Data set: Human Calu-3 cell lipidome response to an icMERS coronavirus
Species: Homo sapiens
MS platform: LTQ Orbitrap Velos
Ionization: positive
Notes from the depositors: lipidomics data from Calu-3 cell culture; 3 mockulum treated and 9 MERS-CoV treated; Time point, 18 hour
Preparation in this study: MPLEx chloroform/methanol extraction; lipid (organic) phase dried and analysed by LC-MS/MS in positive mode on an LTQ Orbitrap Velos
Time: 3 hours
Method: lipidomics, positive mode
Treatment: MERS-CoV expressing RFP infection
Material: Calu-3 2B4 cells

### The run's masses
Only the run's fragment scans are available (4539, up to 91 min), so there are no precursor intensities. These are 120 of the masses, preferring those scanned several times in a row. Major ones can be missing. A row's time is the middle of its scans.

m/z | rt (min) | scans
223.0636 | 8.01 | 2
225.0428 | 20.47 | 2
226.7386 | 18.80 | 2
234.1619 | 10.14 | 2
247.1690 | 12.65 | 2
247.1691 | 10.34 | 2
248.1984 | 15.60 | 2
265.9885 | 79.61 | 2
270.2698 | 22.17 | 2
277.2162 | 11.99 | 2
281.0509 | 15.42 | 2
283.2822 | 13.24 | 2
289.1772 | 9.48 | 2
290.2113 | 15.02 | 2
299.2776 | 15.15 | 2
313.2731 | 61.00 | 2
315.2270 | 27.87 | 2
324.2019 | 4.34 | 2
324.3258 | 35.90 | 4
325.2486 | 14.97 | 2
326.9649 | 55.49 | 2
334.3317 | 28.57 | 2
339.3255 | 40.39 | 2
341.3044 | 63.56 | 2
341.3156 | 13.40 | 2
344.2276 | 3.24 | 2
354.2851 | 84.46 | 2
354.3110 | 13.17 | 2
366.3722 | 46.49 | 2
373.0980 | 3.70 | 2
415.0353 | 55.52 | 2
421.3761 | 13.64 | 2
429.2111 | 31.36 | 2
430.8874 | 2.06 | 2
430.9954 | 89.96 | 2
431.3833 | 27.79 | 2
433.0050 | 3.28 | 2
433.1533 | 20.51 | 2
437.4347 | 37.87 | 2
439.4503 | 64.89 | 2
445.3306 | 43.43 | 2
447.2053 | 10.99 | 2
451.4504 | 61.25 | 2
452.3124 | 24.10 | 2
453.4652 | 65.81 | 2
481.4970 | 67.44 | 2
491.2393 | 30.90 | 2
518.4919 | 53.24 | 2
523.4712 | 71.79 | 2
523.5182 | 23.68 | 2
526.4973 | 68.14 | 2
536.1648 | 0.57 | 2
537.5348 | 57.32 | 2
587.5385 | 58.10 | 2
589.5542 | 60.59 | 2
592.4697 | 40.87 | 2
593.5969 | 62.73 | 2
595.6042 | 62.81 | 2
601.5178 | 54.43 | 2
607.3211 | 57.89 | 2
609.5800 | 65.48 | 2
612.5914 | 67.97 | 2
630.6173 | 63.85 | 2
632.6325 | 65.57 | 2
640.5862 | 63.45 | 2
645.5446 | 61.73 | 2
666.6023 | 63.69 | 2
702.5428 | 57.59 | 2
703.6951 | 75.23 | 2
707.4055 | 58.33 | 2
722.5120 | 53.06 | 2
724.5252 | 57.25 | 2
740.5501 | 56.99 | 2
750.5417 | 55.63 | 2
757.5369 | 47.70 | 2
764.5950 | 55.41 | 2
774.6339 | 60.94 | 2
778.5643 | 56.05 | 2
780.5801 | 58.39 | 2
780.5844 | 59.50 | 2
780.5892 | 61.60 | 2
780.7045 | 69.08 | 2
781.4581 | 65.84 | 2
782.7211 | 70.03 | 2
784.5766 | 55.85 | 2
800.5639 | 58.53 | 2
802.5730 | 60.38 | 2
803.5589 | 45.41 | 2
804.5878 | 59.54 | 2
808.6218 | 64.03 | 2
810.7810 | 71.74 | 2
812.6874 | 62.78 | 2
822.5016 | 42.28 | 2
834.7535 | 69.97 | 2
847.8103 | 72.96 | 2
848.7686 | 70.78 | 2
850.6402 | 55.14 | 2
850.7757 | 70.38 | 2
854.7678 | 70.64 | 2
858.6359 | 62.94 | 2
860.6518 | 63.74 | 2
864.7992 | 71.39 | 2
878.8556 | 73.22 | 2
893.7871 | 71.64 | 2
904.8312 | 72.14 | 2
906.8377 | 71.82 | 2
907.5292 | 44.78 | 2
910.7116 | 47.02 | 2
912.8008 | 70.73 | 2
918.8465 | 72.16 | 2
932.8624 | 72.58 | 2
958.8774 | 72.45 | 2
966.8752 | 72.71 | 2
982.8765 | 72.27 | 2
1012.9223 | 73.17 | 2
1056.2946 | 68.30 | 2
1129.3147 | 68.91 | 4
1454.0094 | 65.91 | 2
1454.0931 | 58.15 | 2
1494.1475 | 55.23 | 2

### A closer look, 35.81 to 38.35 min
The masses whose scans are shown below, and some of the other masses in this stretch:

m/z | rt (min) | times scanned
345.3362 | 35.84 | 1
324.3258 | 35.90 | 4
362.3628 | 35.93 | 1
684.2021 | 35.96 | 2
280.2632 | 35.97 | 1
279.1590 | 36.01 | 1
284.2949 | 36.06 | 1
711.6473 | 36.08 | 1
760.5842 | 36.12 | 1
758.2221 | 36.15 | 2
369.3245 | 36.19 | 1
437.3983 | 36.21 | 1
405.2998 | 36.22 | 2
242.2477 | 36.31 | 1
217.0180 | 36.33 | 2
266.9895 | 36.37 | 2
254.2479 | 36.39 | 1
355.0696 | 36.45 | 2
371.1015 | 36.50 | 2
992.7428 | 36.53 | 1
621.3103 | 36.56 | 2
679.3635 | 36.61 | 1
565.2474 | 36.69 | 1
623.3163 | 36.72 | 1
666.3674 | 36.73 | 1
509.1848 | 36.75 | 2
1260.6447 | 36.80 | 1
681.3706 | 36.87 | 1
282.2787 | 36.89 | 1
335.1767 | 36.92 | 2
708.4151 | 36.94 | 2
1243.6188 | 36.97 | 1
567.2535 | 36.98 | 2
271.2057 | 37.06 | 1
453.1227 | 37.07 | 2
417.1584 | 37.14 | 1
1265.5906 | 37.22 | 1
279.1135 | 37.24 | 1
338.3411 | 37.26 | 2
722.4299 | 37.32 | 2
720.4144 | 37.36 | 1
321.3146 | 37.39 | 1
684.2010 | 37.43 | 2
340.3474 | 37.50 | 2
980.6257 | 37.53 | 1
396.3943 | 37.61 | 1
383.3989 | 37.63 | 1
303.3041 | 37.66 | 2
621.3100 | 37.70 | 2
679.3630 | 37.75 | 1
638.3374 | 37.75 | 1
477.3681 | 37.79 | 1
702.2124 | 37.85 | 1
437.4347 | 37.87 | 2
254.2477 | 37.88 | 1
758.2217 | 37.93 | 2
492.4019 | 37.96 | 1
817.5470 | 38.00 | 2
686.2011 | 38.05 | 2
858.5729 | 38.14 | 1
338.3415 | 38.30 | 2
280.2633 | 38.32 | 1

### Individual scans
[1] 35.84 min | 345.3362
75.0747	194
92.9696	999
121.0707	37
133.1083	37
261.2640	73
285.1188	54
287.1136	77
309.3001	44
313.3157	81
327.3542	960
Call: Best ion formula, uncertain: C21H45O3+. A better scan would help confirm this. Some main peaks are unassigned, so the spectrum may be mixed.

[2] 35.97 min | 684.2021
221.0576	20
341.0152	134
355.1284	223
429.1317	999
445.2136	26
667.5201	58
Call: Likely siloxane background ion. A better scan would help confirm this.

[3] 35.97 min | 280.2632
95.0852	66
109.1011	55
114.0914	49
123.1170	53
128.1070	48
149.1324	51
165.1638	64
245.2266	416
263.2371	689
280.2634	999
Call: Ion formula C18H34NO+; adduct and structure open.
Peaks: 95.0852 C7H11+; 109.1011 C8H13+; 114.0914 C6H12NO+; 123.1170 C9H15+; 128.1070 C7H14NO+; 149.1324 C11H17+; 165.1638 C12H21+; 245.2266 C18H29+; 263.2371 C18H31O+; 280.2634 C18H34NO+ precursor

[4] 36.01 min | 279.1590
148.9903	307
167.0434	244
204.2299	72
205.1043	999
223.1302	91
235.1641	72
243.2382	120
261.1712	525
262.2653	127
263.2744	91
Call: Ion formula C16H23O4+; adduct and structure open. A better scan would help confirm this. Some main peaks are unassigned, so the spectrum may be mixed.

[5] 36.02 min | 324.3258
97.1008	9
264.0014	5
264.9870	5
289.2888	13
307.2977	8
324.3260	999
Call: Ion formula C21H42NO+; adduct and structure open.
Peaks: 97.1008 C7H13+; 289.2888 C21H37+; 324.3260 C21H42NO+ precursor

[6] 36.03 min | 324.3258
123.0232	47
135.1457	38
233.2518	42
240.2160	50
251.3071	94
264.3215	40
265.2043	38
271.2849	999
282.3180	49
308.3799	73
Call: Best ion formula, uncertain: C21H42NO+. A better scan would help confirm this.

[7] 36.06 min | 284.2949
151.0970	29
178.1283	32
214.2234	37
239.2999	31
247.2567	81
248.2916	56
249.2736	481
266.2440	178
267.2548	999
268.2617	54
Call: Best ion formula, uncertain: C18H38NO+.

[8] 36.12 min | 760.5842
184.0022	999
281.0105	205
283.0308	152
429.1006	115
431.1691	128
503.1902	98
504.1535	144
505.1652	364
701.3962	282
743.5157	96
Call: Ion formula C42H83NO8P+; adduct and structure open.

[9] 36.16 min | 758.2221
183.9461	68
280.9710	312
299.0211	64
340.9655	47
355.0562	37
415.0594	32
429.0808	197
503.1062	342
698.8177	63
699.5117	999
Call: Likely siloxane background ion. A better scan would help confirm this.

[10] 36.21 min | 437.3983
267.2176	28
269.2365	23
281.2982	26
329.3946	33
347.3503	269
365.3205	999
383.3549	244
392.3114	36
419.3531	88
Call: Best ion formula, uncertain: C28H53O3+. A better scan would help confirm this. Some main peaks are unassigned, so the spectrum may be mixed.

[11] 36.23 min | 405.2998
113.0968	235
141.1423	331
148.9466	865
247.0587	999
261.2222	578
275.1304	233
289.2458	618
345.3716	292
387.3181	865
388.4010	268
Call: Best ion formula, uncertain: C25H41O4+. A better scan would help confirm this. Some main peaks are unassigned, so the spectrum may be mixed.

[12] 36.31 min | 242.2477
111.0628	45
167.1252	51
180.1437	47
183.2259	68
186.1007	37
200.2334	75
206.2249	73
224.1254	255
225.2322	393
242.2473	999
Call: Best ion formula, uncertain: C15H32NO+. A better scan would help confirm this.

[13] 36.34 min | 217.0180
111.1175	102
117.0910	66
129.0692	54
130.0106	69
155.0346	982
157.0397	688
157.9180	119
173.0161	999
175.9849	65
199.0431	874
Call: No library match. No formula scored well.

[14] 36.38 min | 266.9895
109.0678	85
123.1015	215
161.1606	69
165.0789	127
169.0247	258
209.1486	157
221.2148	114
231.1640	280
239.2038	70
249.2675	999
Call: Likely inorganic or metal-containing ion. A better scan would help confirm this.

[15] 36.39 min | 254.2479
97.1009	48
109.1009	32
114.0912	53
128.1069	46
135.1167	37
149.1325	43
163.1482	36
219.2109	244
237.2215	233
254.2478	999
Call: Likely formula C16H31NO ([M+H]+, ion C16H32NO+).
Peaks: 97.1009 C7H13+; 109.1009 C8H13+; 114.0912 C6H12NO+; 128.1069 C7H14NO+; 135.1167 C10H15+; 219.2109 C16H27+; 237.2215 C16H29O+; 254.2478 C16H32NO+ precursor

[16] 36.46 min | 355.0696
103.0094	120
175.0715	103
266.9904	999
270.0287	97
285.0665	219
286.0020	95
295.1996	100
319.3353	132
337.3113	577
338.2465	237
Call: Likely siloxane background ion. A better scan would help confirm this.

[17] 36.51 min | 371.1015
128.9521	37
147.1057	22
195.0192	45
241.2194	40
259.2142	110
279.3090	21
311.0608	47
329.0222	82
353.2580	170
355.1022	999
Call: Likely siloxane background ion. A better scan would help confirm this.

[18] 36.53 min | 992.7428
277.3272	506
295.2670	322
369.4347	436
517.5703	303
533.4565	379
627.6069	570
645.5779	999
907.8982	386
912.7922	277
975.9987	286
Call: Best ion formula, uncertain: C57H102NO12+. A better scan would help confirm this. Some main peaks are unassigned, so the spectrum may be mixed.

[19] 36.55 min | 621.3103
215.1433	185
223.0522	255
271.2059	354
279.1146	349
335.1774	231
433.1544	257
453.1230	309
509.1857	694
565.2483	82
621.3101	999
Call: Likely formula C33H50O7P2 ([M+H]+, ion C33H51O7P2+).
Peaks: 215.1433 C15H19O+; 223.0522 C11H12O3P+; 271.2059 C19H27O+; 279.1146 C15H20O3P+; 335.1774 C19H28O3P+; 433.1544 C19H31O7P2+; 453.1230 C21H27O7P2+; 509.1857 C25H35O7P2+; 565.2483 C29H43O7P2+; 621.3101 C33H51O7P2+ precursor

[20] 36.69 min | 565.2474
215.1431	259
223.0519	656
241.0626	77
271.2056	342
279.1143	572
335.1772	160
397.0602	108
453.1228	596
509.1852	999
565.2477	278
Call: Best ion formula, uncertain: C29H43O7P2+.
Peaks: 215.1431 C15H19O+; 223.0519 C11H12O3P+; 241.0626 C11H14O4P+; 271.2056 C19H27O+; 279.1143 C15H20O3P+; 335.1772 C19H28O3P+; 397.0602 C17H19O7P2+; 453.1228 C21H27O7P2+; 509.1852 C25H35O7P2+; 565.2477 C29H43O7P2+ precursor

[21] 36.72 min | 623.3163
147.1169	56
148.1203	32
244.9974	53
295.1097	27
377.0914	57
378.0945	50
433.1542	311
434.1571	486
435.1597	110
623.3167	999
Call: Best ion formula, uncertain: C33H51O7P2+. What was isolated is the M+2 isotope of that ion.

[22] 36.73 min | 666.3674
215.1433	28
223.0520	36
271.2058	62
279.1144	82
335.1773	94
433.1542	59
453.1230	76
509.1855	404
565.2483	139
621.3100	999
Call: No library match. Candidate ion formulas, none certain: C35H58NO7P2+ 0.45. Mass differences fit C2H7N to 621.3100.

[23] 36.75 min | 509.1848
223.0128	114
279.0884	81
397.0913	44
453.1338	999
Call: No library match. Candidate ion formulas, none certain: C26H29N4O5S+ 0.11.

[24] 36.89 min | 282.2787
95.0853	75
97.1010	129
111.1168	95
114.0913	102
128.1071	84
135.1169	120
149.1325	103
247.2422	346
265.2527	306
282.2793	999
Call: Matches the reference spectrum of FA 18:1 amide: C18H35NO, ion [M+H]+.
Peaks: 95.0853 C7H11+; 97.1010 C7H13+; 111.1168 C8H15+; 114.0913 C6H12NO+; 128.1071 C7H14NO+; 135.1169 C10H15+; 149.1325 C11H17+; 247.2422 C18H31+; 265.2527 C18H33O+; 282.2793 C18H36NO+ precursor

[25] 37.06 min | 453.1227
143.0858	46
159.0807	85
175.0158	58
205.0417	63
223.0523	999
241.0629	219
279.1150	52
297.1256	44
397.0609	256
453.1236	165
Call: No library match. Candidate ion formulas, none certain: C21H27O7P2+ 0.15. Mass differences fit C4H8 to 397.0609.

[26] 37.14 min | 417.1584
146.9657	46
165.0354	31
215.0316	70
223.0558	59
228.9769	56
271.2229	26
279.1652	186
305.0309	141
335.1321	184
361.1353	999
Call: Best ion formula, uncertain: C19H31O6P2+. A better scan would help confirm this.

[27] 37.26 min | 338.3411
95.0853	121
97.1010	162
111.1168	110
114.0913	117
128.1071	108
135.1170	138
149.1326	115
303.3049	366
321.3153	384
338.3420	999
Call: Lipid FA 22:1 amide (C22H43NO, [M+H]+), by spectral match.
Peaks: 97.1010 C7H13+; 111.1168 C8H15+; 114.0913 C6H12NO+; 128.1071 C7H14NO+; 135.1170 C10H15+; 149.1326 C11H17+; 303.3049 C22H39+; 321.3153 C22H41O+; 338.3420 C22H44NO+ precursor

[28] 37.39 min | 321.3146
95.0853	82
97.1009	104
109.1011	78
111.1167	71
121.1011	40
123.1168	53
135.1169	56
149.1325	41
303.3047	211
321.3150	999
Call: Level 3: related to the [M+H-H2O]+ ion of Lactobacillic acid, CCCCCCC1CC1CCCCCCCCCC(=O)O, with +C3H6 (+42.0470 Da). That gives C22H41O+.
Peaks: 95.0853 C7H11+; 97.1009 C7H13+; 109.1011 C8H13+; 111.1167 C8H15+; 121.1011 C9H13+; 123.1168 C9H15+; 135.1169 C10H15+; 149.1325 C11H17+; 303.3047 C22H39+; 321.3150 C22H41O+ precursor

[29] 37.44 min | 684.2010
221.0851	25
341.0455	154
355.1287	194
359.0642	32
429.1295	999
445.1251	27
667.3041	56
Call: Likely siloxane background ion. A better scan would help confirm this.

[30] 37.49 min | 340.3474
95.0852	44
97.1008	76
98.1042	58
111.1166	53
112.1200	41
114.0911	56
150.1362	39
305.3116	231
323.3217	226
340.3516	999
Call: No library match. No formula scored well. Mass differences fit NH3 to 323.3217, H2O + NH3 to 305.3116. Small ions: 114.0911 C6H12NO+, 111.1166 C8H15+, 97.1008 C7H13+, 95.0852 C7H11+.

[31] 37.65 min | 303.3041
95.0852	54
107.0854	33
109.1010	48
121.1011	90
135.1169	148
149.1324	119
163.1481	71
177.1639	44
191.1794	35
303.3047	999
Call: Ion formula C22H39+; adduct and structure open.
Peaks: 95.0852 C7H11+; 107.0854 C8H11+; 109.1010 C8H13+; 121.1011 C9H13+; 135.1169 C10H15+; 149.1324 C11H17+; 163.1481 C12H19+; 177.1639 C13H21+; 191.1794 C14H23+; 303.3047 C22H39+ precursor

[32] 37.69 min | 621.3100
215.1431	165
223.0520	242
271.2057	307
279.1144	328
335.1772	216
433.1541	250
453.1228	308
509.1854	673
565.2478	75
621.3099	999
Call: Likely formula C33H50O7P2 ([M+H]+, ion C33H51O7P2+).
Peaks: 215.1431 C15H19O+; 223.0520 C11H12O3P+; 271.2057 C19H27O+; 279.1144 C15H20O3P+; 335.1772 C19H28O3P+; 433.1541 C19H31O7P2+; 453.1228 C21H27O7P2+; 509.1854 C25H35O7P2+; 565.2478 C29H43O7P2+; 621.3099 C33H51O7P2+ precursor

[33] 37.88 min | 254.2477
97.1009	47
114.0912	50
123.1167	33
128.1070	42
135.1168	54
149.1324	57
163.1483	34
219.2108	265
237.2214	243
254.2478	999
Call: Likely formula C16H31NO ([M+H]+, ion C16H32NO+).
Peaks: 97.1009 C7H13+; 114.0912 C6H12NO+; 123.1167 C9H15+; 128.1070 C7H14NO+; 135.1168 C10H15+; 219.2108 C16H27+; 237.2214 C16H29O+; 254.2478 C16H32NO+ precursor

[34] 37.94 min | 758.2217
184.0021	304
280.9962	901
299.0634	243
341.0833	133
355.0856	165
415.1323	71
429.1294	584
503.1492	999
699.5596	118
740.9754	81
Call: Likely siloxane background ion. A better scan would help confirm this.

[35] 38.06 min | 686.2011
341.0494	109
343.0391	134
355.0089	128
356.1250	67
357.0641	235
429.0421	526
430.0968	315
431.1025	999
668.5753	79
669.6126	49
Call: Likely siloxane background ion. A better scan would help confirm this.

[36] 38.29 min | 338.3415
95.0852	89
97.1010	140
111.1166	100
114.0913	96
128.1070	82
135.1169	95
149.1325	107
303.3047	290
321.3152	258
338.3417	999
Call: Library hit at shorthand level: FA 22:1 amide | C22H43NO | [M+H]+.
Peaks: 95.0852 C7H11+; 97.1010 C7H13+; 111.1166 C8H15+; 114.0913 C6H12NO+; 128.1070 C7H14NO+; 135.1169 C10H15+; 149.1325 C11H17+; 303.3047 C22H39+; 321.3152 C22H41O+; 338.3417 C22H44NO+ precursor

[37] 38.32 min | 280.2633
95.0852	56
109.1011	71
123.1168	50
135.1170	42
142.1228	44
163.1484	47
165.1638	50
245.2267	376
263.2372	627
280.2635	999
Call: Ion formula C18H34NO+; adduct and structure open.
Peaks: 95.0852 C7H11+; 109.1011 C8H13+; 123.1168 C9H15+; 135.1170 C10H15+; 142.1228 C8H16NO+; 163.1484 C12H19+; 165.1638 C12H21+; 245.2267 C18H29+; 263.2372 C18H31O+; 280.2635 C18H34NO+ precursor

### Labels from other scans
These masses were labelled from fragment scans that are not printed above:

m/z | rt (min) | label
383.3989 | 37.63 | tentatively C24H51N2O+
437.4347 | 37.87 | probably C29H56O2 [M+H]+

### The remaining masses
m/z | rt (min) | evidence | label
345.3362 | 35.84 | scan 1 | tentatively C21H45O3+ (the spectrum may be mixed)
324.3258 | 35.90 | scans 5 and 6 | C21H42NO+
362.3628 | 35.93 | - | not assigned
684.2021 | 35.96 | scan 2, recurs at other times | probably a siloxane background ion (perhaps background, or a peak's tail)
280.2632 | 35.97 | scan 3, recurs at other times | C18H34NO+ (perhaps background, or a peak's tail)
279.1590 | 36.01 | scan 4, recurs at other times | probably C16H23O4+ (the spectrum may be mixed) (perhaps background, or a peak's tail)
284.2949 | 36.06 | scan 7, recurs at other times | tentatively C18H38NO+ (perhaps background, or a peak's tail)
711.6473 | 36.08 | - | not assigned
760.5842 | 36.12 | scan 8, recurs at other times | probably C42H83NO8P+ (perhaps background, or a peak's tail)
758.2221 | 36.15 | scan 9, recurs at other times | probably a siloxane background ion (perhaps background, or a peak's tail)
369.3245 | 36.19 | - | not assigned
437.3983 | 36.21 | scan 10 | tentatively C28H53O3+ (the spectrum may be mixed)
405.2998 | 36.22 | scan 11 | tentatively C25H41O4+ (the spectrum may be mixed)
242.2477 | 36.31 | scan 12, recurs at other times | tentatively C15H32NO+ (perhaps background, or a peak's tail)
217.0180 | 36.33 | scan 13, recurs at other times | not assigned (perhaps background, or a peak's tail)
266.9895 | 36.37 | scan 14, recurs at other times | probably an inorganic or metal-containing ion (perhaps background, or a peak's tail)
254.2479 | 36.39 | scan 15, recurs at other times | probably C16H31NO [M+H]+ (perhaps background, or a peak's tail)
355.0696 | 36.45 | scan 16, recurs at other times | probably a siloxane background ion (perhaps background, or a peak's tail)
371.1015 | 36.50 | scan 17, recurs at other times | probably a siloxane background ion (perhaps background, or a peak's tail)
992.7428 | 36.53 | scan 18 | tentatively C57H102NO12+ (the spectrum may be mixed)
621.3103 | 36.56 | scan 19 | probably C33H50O7P2 [M+H]+
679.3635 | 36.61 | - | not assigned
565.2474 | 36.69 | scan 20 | tentatively C29H43O7P2+
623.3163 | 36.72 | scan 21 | perhaps an isotope peak of C33H51O7P2+
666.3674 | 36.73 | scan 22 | not assigned
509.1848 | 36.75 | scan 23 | not assigned
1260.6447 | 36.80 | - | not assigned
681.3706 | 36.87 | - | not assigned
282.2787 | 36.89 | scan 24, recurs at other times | putatively FA 18:1 amide, C18H35NO [M+H]+, usually a lab contaminant (perhaps background, or a peak's tail)
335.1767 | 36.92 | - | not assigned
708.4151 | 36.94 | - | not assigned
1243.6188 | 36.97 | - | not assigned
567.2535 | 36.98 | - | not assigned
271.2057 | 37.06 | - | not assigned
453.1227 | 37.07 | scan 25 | not assigned
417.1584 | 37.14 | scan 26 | tentatively C19H31O6P2+
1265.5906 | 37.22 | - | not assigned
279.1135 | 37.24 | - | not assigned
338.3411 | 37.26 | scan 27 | putatively FA 22:1 amide, C22H43NO [M+H]+, usually a lab contaminant
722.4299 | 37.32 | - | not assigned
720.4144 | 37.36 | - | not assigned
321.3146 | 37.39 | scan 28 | C22H41O+
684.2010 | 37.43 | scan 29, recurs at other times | probably a siloxane background ion (perhaps background, or a peak's tail)
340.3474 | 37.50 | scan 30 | not assigned
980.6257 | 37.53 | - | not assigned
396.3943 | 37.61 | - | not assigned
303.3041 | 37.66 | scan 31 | C22H39+
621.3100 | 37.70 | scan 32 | probably C33H50O7P2 [M+H]+
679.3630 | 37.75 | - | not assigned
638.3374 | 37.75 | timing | probably [M+NH4]+ of the molecule that gives 621.3100 (C33H50O7P2)
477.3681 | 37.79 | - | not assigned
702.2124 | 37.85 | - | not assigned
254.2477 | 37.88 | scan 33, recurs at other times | probably C16H31NO [M+H]+ (perhaps background, or a peak's tail)
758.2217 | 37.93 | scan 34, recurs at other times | probably a siloxane background ion (perhaps background, or a peak's tail)
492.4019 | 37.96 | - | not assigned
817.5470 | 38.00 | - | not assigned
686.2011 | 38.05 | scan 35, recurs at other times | probably a siloxane background ion (perhaps background, or a peak's tail)
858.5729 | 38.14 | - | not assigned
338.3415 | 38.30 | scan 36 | putatively FA 22:1 amide, C22H43NO [M+H]+, usually a lab contaminant
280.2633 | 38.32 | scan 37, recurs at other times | C18H34NO+ (perhaps background, or a peak's tail)

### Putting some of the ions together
- At 37.70 min, 2 masses probably come from one molecule, C33H50O7P2: 621.3100 [M+H]+ and 638.3374 [M+NH4]+.